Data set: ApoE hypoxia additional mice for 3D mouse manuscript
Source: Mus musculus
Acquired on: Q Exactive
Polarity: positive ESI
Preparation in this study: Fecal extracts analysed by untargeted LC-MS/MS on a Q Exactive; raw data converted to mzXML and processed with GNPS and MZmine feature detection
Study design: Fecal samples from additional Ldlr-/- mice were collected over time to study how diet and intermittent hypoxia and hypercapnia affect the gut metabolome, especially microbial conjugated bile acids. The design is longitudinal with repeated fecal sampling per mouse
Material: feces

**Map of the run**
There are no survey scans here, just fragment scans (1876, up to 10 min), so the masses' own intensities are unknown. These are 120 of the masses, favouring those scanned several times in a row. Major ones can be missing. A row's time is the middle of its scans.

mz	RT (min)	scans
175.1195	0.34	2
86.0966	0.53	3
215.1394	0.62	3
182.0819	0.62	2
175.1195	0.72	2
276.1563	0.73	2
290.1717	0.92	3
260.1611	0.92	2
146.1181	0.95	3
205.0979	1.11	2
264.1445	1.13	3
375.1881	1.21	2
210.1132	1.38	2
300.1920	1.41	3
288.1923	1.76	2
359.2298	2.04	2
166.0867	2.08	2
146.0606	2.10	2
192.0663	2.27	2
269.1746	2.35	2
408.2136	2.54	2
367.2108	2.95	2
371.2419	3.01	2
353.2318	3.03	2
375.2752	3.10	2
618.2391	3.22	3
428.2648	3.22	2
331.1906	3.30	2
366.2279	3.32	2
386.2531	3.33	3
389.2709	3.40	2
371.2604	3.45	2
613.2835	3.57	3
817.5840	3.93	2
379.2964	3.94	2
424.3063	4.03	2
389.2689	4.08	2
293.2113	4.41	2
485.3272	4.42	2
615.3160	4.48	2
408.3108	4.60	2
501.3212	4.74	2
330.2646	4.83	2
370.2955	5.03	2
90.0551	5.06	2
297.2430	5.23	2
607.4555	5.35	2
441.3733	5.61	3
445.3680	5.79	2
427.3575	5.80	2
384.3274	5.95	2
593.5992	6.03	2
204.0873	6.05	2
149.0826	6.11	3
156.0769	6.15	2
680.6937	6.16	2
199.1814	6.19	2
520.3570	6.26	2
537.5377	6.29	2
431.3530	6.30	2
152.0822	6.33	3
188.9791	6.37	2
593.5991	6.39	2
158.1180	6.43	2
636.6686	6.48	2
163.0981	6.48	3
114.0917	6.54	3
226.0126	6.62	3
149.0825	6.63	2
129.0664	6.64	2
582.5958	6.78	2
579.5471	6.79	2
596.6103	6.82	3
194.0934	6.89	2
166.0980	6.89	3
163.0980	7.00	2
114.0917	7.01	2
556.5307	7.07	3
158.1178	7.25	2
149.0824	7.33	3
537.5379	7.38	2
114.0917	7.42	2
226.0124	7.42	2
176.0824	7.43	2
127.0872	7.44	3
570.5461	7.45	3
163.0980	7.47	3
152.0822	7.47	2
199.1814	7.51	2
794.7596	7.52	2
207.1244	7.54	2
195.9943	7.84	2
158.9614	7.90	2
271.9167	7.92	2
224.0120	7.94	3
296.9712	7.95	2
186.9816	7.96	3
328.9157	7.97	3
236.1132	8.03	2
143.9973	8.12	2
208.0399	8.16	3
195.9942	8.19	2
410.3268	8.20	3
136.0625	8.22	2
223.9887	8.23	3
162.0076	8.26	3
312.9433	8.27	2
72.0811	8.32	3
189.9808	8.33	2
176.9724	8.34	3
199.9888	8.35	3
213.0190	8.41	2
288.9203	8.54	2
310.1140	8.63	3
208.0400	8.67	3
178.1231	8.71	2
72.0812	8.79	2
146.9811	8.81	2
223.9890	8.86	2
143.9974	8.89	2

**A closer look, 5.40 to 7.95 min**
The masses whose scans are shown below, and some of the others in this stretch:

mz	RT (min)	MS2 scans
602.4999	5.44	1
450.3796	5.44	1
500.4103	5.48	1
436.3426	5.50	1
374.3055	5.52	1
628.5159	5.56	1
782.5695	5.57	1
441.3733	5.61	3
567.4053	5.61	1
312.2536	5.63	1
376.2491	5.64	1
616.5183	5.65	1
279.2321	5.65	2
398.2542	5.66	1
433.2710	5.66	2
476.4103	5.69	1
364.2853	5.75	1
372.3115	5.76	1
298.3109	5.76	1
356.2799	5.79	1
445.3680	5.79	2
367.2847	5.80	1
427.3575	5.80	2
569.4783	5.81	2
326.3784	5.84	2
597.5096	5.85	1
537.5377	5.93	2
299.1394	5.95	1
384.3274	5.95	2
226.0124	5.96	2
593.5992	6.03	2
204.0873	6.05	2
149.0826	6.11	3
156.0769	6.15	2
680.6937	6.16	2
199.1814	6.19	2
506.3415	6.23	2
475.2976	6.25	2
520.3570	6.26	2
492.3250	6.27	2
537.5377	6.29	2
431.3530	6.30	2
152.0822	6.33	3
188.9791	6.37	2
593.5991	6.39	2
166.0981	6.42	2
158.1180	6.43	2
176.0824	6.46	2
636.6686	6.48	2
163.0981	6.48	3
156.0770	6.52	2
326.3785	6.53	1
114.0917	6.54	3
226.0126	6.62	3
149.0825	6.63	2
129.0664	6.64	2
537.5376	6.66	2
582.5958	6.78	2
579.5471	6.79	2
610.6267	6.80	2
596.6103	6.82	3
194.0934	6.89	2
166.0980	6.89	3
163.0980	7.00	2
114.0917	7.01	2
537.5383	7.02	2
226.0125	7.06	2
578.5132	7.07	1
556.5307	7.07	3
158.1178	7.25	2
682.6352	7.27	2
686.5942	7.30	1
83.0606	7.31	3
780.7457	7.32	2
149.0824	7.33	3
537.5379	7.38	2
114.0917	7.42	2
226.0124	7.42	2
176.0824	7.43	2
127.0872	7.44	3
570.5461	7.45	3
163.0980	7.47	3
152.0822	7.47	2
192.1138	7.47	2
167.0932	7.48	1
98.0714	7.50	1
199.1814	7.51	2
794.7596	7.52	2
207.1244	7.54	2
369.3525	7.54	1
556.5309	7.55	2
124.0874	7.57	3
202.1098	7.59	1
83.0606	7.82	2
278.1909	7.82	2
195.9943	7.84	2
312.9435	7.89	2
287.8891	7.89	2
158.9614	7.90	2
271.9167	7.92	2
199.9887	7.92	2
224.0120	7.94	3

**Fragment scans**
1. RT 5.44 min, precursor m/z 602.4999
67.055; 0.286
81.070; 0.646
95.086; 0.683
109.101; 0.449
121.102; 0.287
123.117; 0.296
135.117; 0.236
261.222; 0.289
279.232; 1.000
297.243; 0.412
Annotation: The ion is C34H68NO7+.
Peak assignments: 67.055 C5H7+; 81.070 C6H9+; 95.086 C7H11+; 109.101 C8H13+; 123.117 C9H15+; 135.117 C10H15+; 261.222 C18H29O+; 279.232 C18H31O2+; 297.243 C18H33O3+

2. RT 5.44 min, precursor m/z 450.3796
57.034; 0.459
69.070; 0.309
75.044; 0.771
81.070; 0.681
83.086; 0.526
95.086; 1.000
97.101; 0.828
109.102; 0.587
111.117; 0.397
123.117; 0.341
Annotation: C24H52NO6+; most likely C24H48O6 as [M+NH4]+. No structure assigned. Likely class: Fatty Acyls.
Peak assignments: 57.034 C3H5O+; 69.070 C5H9+; 75.044 C3H7O2+; 81.070 C6H9+; 83.086 C6H11+; 95.086 C7H11+; 97.101 C7H13+; 109.102 C8H13+; 111.117 C8H15+; 123.117 C9H15+

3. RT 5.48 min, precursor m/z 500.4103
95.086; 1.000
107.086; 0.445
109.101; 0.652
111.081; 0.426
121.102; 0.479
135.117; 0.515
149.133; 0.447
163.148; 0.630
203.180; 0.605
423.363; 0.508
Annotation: Ion formula probably C32H54NO3+.
Peak assignments: 95.086 C7H11+; 107.086 C8H11+; 109.101 C8H13+; 111.081 C7H11O+; 135.117 C10H15+; 149.133 C11H17+; 163.148 C12H19+; 203.180 C15H23+; 423.363 C30H47O+

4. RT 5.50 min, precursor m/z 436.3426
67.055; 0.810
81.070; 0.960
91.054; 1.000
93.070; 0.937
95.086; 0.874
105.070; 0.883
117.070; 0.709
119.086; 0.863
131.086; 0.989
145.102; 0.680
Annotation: The ion is C26H46NO4+.
Peak assignments: 67.055 C5H7+; 81.070 C6H9+; 91.054 C7H7+; 93.070 C7H9+; 95.086 C7H11+; 105.070 C8H9+; 117.070 C9H9+; 119.086 C9H11+; 131.086 C10H11+; 145.102 C11H13+

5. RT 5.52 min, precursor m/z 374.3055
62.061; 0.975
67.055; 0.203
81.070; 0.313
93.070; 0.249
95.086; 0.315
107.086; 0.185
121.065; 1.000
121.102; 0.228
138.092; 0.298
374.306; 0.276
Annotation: NAE 22:5, C24H39NO2, [M+H]+; N-acylethanolamine by its class-specific fragments. The chain is known only by its carbons and double bonds.
Peak assignments: 62.061 C2H8NO+; 67.055 C5H7+; 81.070 C6H9+; 93.070 C7H9+; 95.086 C7H11+; 107.086 C8H11+; 121.065 C8H9O+; 138.092 C8H12NO+; 374.306 precursor

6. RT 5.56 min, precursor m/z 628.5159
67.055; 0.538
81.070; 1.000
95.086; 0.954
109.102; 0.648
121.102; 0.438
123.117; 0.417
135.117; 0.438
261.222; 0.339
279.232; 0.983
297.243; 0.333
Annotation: C36H70NO7+; most likely C36H66O7 as [M+NH4]+. No structure assigned.
Peak assignments: 67.055 C5H7+; 81.070 C6H9+; 95.086 C7H11+; 109.102 C8H13+; 123.117 C9H15+; 135.117 C10H15+; 261.222 C18H29O+; 279.232 C18H31O2+; 297.243 C18H33O3+

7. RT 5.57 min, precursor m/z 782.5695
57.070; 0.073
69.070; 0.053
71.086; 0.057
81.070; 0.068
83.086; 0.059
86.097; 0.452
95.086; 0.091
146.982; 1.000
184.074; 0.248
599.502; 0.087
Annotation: [M+Na]+ of PC 34:1, C42H82NO8P.
Peak assignments: 57.070 C4H9+; 69.070 C5H9+; 71.086 C5H11+; 81.070 C6H9+; 83.086 C6H11+; 86.097 C5H12N+; 95.086 C7H11+; 146.982 C2H5NaO4P+; 599.502 C37H68NaO4+

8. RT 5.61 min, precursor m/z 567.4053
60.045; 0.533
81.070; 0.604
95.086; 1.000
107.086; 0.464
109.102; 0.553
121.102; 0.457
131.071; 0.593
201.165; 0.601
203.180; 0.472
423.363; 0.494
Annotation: The ion is C36H55O5+. Likely class: Prenol lipids.
Peak assignments: 81.070 C6H9+; 95.086 C7H11+; 107.086 C8H11+; 109.102 C8H13+; 131.071 C6H11O3+; 201.165 C15H21+; 203.180 C15H23+; 423.363 C30H47O+

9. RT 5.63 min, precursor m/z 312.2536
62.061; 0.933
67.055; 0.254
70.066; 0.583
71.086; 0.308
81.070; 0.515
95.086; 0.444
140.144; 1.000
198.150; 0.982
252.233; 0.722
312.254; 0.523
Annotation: Ion formula probably C18H34NO3+.
Peak assignments: 62.061 C2H8NO+; 67.055 C5H7+; 70.066 C4H8N+; 71.086 C5H11+; 81.070 C6H9+; 95.086 C7H11+; 140.144 C9H18N+; 198.150 C11H20NO2+; 252.233 C16H30NO+; 312.254 precursor

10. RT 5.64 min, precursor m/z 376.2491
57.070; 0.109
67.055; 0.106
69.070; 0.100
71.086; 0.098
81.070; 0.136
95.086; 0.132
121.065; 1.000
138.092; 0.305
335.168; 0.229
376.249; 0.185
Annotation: Ion formula probably C22H34NO4+.
Peak assignments: 57.070 C4H9+; 67.055 C5H7+; 69.070 C5H9+; 71.086 C5H11+; 81.070 C6H9+; 95.086 C7H11+; 121.065 C8H9O+; 138.092 C8H12NO+; 376.249 precursor

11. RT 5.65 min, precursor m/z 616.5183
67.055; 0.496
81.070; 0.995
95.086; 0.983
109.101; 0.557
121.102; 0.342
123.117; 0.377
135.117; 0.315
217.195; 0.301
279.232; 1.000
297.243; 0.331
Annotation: C35H70NO7+; most likely C35H66O7 as [M+NH4]+. No structure assigned. Likely class: Fatty Acyls.
Peak assignments: 67.055 C5H7+; 81.070 C6H9+; 95.086 C7H11+; 109.101 C8H13+; 123.117 C9H15+; 135.117 C10H15+; 217.195 C16H25+; 279.232 C18H31O2+; 297.243 C18H33O3+

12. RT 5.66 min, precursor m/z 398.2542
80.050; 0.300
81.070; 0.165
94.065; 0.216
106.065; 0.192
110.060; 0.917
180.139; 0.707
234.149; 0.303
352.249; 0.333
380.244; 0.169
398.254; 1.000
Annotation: The ion is C21H36NO6+.
Peak assignments: 80.050 C5H6N+; 81.070 C6H9+; 94.065 C6H8N+; 106.065 C7H8N+; 110.060 C6H8NO+; 180.139 C11H18NO+; 234.149 C14H20NO2+; 352.249 C20H34NO4+; 380.244 C21H34NO5+; 398.254 precursor

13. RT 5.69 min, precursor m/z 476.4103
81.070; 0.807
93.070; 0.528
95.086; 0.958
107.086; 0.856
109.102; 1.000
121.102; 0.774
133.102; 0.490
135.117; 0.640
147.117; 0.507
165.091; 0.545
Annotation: C30H54NO3+; most likely C30H50O3 as [M+NH4]+. No structure assigned. Likely class: Prenol lipids.
Peak assignments: 81.070 C6H9+; 93.070 C7H9+; 95.086 C7H11+; 107.086 C8H11+; 109.102 C8H13+; 133.102 C10H13+; 135.117 C10H15+; 147.117 C11H15+; 165.091 C10H13O2+

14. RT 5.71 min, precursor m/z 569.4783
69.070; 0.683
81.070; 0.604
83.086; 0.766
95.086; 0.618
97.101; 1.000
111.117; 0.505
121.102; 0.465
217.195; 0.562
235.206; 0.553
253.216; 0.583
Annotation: Ion formula probably C34H65O6+.
Peak assignments: 69.070 C5H9+; 81.070 C6H9+; 83.086 C6H11+; 95.086 C7H11+; 97.101 C7H13+; 111.117 C8H15+; 217.195 C16H25+; 235.206 C16H27O+; 253.216 C16H29O2+

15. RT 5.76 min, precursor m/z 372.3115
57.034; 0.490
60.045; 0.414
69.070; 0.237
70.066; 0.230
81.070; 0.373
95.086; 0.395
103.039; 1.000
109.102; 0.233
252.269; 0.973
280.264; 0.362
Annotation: Ion formula probably C21H42NO4+.
Peak assignments: 57.034 C3H5O+; 60.045 C2H6NO+; 69.070 C5H9+; 70.066 C4H8N+; 81.070 C6H9+; 95.086 C7H11+; 103.039 C4H7O3+; 109.102 C8H13+; 252.269 C17H34N+; 280.264 C18H34NO+

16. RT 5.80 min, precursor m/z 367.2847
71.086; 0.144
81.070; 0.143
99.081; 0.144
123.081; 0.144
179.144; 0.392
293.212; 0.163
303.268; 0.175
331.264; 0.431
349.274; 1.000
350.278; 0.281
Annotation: C22H39O4+; most likely C22H38O4 as [M+H]+. No structure assigned.
Peak assignments: 71.086 C5H11+; 81.070 C6H9+; 99.081 C6H11O+; 123.081 C8H11O+; 179.144 C12H19O+; 293.212 C18H29O3+; 303.268 C21H35O+; 331.264 C22H35O2+; 349.274 C22H37O3+

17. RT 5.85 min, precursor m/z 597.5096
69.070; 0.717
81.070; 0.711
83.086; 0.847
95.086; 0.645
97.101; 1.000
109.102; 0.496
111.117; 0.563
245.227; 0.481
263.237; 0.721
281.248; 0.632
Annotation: The ion is C36H69O6+.
Peak assignments: 69.070 C5H9+; 81.070 C6H9+; 83.086 C6H11+; 95.086 C7H11+; 97.101 C7H13+; 109.102 C8H13+; 111.117 C8H15+; 245.227 C18H29+; 263.237 C18H31O+; 281.248 C18H33O2+

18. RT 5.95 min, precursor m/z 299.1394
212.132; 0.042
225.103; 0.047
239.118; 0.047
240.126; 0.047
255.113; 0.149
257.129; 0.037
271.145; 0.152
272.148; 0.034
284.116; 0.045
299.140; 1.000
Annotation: Ion formula probably C17H19N2O3+.
Peak assignments: 212.132 C14H16N2+•; 225.103 C14H13N2O+; 239.118 C15H15N2O+; 240.126 C15H16N2O+•; 255.113 C15H15N2O2+; 257.129 C15H17N2O2+; 271.145 C16H19N2O2+; 284.116 C16H16N2O3+•; 299.140 precursor

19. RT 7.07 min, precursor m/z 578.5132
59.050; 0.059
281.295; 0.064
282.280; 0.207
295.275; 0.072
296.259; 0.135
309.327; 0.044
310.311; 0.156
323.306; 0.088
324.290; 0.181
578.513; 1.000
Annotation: A weak lead: Cer 34:0;O3, C34H69NO4, [M+Na]+. Another ion of the same compound would help confirm this.
Peak assignments: 59.050 C3H7O+; 282.280 C18H36NO+; 296.259 C18H34NO2+; 310.311 C20H40NO+; 324.290 C20H38NO2+; 578.513 precursor

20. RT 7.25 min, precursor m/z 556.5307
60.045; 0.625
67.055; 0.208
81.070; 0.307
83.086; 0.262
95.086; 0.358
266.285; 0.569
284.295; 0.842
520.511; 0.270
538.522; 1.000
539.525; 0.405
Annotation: Elutes with scan 19, and the two masses fit one molecule, C34H69NO4, as [M+Na]+ there and [M+H]+ here. That would make the ion C34H70NO4+.
Peak assignments: 60.045 C2H6NO+; 67.055 C5H7+; 81.070 C6H9+; 83.086 C6H11+; 95.086 C7H11+; 266.285 C18H36N+; 284.295 C18H38NO+; 520.511 C34H66NO2+; 538.522 C34H68NO3+

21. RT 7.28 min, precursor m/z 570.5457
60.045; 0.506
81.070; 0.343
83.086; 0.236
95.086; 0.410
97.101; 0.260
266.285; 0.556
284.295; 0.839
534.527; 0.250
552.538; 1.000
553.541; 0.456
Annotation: C35H72NO4+; most likely C35H71NO4 as [M+H]+. No structure assigned. Likely class: Sphingolipids.
Peak assignments: 60.045 C2H6NO+; 81.070 C6H9+; 83.086 C6H11+; 95.086 C7H11+; 97.101 C7H13+; 266.285 C18H36N+; 284.295 C18H38NO+; 534.527 C35H68NO2+; 552.538 C35H70NO3+

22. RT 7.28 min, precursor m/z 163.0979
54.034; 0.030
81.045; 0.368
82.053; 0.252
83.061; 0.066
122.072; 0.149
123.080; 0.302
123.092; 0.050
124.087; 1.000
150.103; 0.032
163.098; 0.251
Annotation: The ion is C8H11N4+.
Peak assignments: 81.045 C4H5N2+; 83.061 C4H7N2+; 122.072 C6H8N3+; 123.080 C6H9N3+•; 123.092 C7H11N2+; 124.087 C6H10N3+; 163.098 precursor

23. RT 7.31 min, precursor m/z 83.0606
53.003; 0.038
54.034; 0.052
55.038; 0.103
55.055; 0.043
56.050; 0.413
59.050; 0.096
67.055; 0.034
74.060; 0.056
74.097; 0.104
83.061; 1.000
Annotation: C4H7N2+; most likely C4H6N2 as [M+H]+. No structure assigned.
Peak assignments: 54.034 C3H4N+; 56.050 C3H6N+; 83.061 precursor
Possible structures for C4H6N2 [M+H]+ (probability): 1-Methylimidazole, Cn1ccnc1: 0.36; 4-methylimidazole, Cc1cnc[nH]1: 0.07; not listed: 0.57

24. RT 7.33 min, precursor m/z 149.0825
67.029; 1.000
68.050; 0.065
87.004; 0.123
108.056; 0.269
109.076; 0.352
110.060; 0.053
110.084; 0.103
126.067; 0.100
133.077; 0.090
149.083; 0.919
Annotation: The ion is C7H9N4+.
Peak assignments: 67.029 C3H3N2+; 68.050 C4H6N+; 108.056 C5H6N3+; 109.076 C6H9N2+; 149.083 precursor
Possible structures for C7H8N4 [M+H]+ (probability): (2,6-dimethylpyrimidin-4-yl)cyanamide, Cc1cc(NC#N)nc(C)n1: 0.07; 5,7-dimethyl-[1,2,4]triazolo[1,5-a]pyrimidine, Cc1cc(C)n2ncnc2n1: 0.03; not listed: 0.90

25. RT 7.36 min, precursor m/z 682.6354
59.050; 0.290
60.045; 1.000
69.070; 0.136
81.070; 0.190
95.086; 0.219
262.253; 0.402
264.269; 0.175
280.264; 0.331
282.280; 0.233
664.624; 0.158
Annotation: The ion is C42H84NO5+.
Peak assignments: 59.050 C3H7O+; 60.045 C2H6NO+; 69.070 C5H9+; 81.070 C6H9+; 95.086 C7H11+; 262.253 C18H32N+; 264.269 C18H34N+; 280.264 C18H34NO+; 282.280 C18H36NO+; 664.624 C42H82NO4+

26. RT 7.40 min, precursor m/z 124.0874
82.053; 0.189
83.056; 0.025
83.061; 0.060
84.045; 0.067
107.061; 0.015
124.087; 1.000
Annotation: The ion is C6H10N3+.
Peak assignments: 83.061 C4H7N2+; 107.061 C6H7N2+; 124.087 precursor

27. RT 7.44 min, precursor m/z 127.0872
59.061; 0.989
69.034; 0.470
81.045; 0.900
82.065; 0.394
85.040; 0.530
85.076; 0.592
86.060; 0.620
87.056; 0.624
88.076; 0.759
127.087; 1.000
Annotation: The ion is C6H11N2O+.
Peak assignments: 59.061 C2H7N2+; 69.034 C4H5O+; 81.045 C4H5N2+; 82.065 C5H8N+; 85.040 C3H5N2O+; 85.076 C4H9N2+; 86.060 C4H8NO+; 87.056 C3H7N2O+; 88.076 C4H10NO+; 127.087 precursor

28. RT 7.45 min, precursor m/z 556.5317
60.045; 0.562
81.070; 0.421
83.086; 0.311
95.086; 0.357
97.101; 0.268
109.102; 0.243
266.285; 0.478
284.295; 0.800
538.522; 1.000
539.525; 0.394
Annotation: C34H70NO4+; most likely C34H69NO4 as [M+H]+. No structure assigned.
Peak assignments: 60.045 C2H6NO+; 81.070 C6H9+; 83.086 C6H11+; 95.086 C7H11+; 97.101 C7H13+; 109.102 C8H13+; 266.285 C18H36N+; 284.295 C18H38NO+; 538.522 C34H68NO3+

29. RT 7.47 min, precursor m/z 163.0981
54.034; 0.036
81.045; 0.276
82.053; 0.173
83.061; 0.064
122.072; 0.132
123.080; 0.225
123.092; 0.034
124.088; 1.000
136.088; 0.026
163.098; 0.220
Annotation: The ion is C8H11N4+.
Peak assignments: 81.045 C4H5N2+; 83.061 C4H7N2+; 122.072 C6H8N3+; 123.080 C6H9N3+•; 124.088 C6H10N3+; 163.098 precursor

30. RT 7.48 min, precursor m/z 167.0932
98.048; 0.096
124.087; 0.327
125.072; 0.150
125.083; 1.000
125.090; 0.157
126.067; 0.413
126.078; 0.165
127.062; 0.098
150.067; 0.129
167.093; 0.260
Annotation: The ion is C7H11N4O+.
Peak assignments: 124.087 C6H10N3+; 125.072 C6H9N2O+; 125.083 C5H9N4+; 126.067 C5H8N3O+; 127.062 C4H7N4O+; 150.067 C7H8N3O+; 167.093 precursor

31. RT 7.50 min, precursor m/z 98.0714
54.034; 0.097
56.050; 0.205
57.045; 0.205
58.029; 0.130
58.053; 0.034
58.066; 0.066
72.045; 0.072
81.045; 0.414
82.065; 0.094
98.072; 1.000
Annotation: The ion is C4H8N3+.
Peak assignments: 54.034 C3H4N+; 56.050 C3H6N+; 57.045 C2H5N2+; 58.066 C3H8N+; 81.045 C4H5N2+; 98.072 precursor

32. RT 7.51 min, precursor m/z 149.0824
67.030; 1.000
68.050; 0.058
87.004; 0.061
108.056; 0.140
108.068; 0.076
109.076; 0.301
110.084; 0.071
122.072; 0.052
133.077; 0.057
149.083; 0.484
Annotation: The ion is C7H9N4+.
Peak assignments: 67.030 C3H3N2+; 68.050 C4H6N+; 108.056 C5H6N3+; 109.076 C6H9N2+; 122.072 C6H8N3+; 149.083 precursor

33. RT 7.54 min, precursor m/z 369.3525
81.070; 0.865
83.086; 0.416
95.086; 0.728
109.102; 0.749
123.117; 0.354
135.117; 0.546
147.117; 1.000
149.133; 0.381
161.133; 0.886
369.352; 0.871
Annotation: The ion is C27H45+.
Peak assignments: 81.070 C6H9+; 83.086 C6H11+; 95.086 C7H11+; 109.102 C8H13+; 123.117 C9H15+; 135.117 C10H15+; 147.117 C11H15+; 149.133 C11H17+; 161.133 C12H17+; 369.352 precursor

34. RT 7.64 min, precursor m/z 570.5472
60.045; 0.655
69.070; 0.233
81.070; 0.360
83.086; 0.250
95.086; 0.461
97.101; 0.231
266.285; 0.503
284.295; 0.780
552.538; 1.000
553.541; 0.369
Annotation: C35H72NO4+; most likely C35H71NO4 as [M+H]+. No structure assigned.
Peak assignments: 60.045 C2H6NO+; 69.070 C5H9+; 81.070 C6H9+; 83.086 C6H11+; 95.086 C7H11+; 97.101 C7H13+; 266.285 C18H36N+; 284.295 C18H38NO+; 552.538 C35H70NO3+

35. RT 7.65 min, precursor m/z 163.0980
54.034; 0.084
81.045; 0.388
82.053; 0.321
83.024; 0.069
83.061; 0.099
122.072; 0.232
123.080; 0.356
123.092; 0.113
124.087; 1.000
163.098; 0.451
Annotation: The ion is C8H11N4+.
Peak assignments: 54.034 C3H4N+; 81.045 C4H5N2+; 83.061 C4H7N2+; 122.072 C6H8N3+; 123.080 C6H9N3+•; 123.092 C7H11N2+; 124.087 C6H10N3+; 163.098 precursor

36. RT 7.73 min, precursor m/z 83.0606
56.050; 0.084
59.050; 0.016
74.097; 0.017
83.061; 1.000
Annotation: C4H7N2+; most likely C4H6N2 as [M+H]+. No structure assigned.
Peak assignments: 56.050 C3H6N+; 83.061 precursor
Possible structures for C4H6N2 [M+H]+ (probability): Fomepizole, Cc1cn[nH]c1: 0.37; 4-methylimidazole, Cc1cnc[nH]1: 0.06; not listed: 0.57

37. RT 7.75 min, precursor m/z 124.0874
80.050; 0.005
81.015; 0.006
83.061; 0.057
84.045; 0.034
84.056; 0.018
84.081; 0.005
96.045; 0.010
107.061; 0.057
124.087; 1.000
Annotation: The ion is C6H10N3+.
Peak assignments: 80.050 C5H6N+; 83.061 C4H7N2+; 84.056 C3H6N3+; 84.081 C5H10N+; 107.061 C6H7N2+; 124.087 precursor

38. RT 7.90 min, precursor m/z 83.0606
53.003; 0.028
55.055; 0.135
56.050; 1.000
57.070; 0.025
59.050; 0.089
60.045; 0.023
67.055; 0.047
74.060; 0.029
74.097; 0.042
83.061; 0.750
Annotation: C4H7N2+; most likely C4H6N2 as [M+H]+. No structure assigned.
Peak assignments: 56.050 C3H6N+; 83.061 precursor
Possible structures for C4H6N2 [M+H]+ (probability): Fomepizole, Cc1cn[nH]c1: 0.29; 4-methylimidazole, Cc1cnc[nH]1: 0.06; not listed: 0.65

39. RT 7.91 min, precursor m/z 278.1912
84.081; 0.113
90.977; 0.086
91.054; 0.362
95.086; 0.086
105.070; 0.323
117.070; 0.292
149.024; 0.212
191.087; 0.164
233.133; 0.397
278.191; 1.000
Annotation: The ion is C20H24N+. Likely class: Dibenzocycloheptenes.
Peak assignments: 84.081 C5H10N+; 91.054 C7H7+; 95.086 C7H11+; 105.070 C8H9+; 117.070 C9H9+; 191.087 C15H11+; 233.133 C18H17+; 278.191 precursor

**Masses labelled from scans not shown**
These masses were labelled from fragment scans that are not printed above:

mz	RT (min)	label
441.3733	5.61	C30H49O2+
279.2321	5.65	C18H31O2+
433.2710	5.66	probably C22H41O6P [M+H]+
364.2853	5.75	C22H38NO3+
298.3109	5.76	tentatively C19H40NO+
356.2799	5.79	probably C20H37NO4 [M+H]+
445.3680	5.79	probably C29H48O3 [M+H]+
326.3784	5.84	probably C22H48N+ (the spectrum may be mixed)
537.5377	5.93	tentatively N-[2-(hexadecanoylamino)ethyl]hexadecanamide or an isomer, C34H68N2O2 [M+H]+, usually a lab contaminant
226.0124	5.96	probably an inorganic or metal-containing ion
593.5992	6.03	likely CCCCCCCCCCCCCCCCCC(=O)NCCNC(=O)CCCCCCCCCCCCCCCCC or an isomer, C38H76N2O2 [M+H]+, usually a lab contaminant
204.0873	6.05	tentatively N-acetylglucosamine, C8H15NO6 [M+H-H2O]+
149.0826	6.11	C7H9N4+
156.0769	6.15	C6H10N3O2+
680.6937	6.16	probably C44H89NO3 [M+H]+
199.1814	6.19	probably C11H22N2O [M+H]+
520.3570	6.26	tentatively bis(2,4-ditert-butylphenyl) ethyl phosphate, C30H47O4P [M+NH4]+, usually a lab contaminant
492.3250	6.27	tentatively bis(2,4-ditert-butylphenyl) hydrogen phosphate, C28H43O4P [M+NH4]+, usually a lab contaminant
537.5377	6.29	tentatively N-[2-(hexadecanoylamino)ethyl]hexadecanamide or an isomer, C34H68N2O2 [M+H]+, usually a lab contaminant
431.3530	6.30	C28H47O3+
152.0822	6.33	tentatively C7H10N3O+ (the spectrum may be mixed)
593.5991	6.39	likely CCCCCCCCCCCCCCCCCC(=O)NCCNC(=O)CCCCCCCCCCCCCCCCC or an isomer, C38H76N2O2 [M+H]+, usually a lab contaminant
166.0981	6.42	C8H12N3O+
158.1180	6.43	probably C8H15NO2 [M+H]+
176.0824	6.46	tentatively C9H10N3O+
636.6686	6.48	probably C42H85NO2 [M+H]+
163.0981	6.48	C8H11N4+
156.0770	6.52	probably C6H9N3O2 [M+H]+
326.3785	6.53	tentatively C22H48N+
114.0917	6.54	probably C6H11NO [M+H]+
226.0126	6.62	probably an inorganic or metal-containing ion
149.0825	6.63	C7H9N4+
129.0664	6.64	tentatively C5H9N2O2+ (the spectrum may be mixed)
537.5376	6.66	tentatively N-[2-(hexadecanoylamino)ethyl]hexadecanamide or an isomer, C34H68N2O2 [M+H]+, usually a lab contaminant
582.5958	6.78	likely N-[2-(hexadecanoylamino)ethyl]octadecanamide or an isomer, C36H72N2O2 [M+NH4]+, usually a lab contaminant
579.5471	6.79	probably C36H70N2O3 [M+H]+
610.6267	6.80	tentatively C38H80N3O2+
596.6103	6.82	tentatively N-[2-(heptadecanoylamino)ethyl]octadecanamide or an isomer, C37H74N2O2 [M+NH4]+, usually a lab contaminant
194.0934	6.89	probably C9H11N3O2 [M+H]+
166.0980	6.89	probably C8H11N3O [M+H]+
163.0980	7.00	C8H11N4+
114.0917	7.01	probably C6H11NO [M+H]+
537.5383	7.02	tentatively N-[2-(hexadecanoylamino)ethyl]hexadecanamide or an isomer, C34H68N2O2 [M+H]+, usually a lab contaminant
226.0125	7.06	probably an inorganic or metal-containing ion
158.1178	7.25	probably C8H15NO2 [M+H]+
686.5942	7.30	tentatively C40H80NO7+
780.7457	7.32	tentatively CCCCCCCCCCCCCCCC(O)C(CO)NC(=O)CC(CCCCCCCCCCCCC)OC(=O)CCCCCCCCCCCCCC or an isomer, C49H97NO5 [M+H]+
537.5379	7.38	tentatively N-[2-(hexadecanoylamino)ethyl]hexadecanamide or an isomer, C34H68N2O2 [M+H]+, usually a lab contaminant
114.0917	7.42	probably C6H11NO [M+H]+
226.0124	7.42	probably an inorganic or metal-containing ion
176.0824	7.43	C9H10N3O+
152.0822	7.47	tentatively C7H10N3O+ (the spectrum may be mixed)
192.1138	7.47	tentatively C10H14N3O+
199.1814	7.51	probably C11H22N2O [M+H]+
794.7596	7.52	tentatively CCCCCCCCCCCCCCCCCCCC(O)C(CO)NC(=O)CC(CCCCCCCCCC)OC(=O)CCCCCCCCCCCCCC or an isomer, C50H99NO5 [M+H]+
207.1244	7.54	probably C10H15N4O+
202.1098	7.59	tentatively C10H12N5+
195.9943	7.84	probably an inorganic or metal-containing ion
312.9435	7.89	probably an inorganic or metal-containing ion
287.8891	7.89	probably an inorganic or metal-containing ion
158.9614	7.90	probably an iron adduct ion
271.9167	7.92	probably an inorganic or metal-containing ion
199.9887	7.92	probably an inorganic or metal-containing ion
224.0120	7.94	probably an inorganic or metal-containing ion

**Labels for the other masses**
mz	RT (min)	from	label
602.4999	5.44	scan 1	C34H68NO7+
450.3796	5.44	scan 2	probably C24H48O6 [M+NH4]+
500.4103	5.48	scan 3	tentatively C32H54NO3+
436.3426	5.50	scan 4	C26H46NO4+
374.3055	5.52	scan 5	NAE 22:5, C24H39NO2 [M+H]+
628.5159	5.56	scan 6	probably C36H66O7 [M+NH4]+
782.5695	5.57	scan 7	PC 34:1, C42H82NO8P [M+Na]+
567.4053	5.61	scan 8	C36H55O5+
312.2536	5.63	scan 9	tentatively C18H34NO3+
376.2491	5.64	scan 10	tentatively C22H34NO4+
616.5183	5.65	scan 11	probably C35H66O7 [M+NH4]+
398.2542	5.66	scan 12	C21H36NO6+
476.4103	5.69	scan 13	probably C30H50O3 [M+NH4]+
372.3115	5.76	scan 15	tentatively C21H42NO4+
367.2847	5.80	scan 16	probably C22H38O4 [M+H]+
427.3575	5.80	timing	probably [M+H-H2O]+ of the molecule that gives 445.3680 (C29H48O3)
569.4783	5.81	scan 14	tentatively C34H65O6+
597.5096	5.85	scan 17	C36H69O6+
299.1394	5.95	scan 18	tentatively C17H19N2O3+
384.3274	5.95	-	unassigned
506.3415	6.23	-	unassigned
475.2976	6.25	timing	probably [M+H]+ of the molecule that gives 492.3250 (C28H43O4P), usually a lab contaminant
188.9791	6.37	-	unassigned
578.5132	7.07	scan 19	tentatively Cer 34:0;O3, C34H69NO4 [M+Na]+
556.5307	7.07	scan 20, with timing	probably [M+H]+ of the molecule that gives 578.5132 (tentatively Cer 34:0;O3)
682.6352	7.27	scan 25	C42H84NO5+
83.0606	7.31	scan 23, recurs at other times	probably C4H6N2 [M+H]+ (perhaps background, or a peak's tail)
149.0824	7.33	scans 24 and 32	C7H9N4+
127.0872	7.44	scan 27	C6H11N2O+
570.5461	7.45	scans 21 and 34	probably C35H71NO4 [M+H]+
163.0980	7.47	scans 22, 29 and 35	C8H11N4+
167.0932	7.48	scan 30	C7H11N4O+
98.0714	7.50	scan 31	C4H8N3+
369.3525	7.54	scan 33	C27H45+
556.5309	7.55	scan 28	probably C34H69NO4 [M+H]+
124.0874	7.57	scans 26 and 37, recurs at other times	C6H10N3+ (perhaps background, or a peak's tail)
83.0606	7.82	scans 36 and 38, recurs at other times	probably C4H6N2 [M+H]+ (perhaps background, or a peak's tail)
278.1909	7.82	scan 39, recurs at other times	C20H24N+ (perhaps background, or a peak's tail)

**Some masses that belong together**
- At 5.79 min, 2 masses probably come from one molecule, C29H48O3: 445.3680 [M+H]+ and 427.3575 [M+H-H2O]+.
- At 6.27 min, 2 masses probably come from one molecule, tentatively bis(2,4-ditert-butylphenyl) hydrogen phosphate (C28H43O4P), usually a lab contaminant: 492.3250 [M+NH4]+ and 475.2976 [M+H]+.
- At 7.07 min, 2 masses probably come from one molecule, tentatively Cer 34:0;O3 (C34H69NO4): 578.5132 [M+Na]+ and 556.5307 [M+H]+.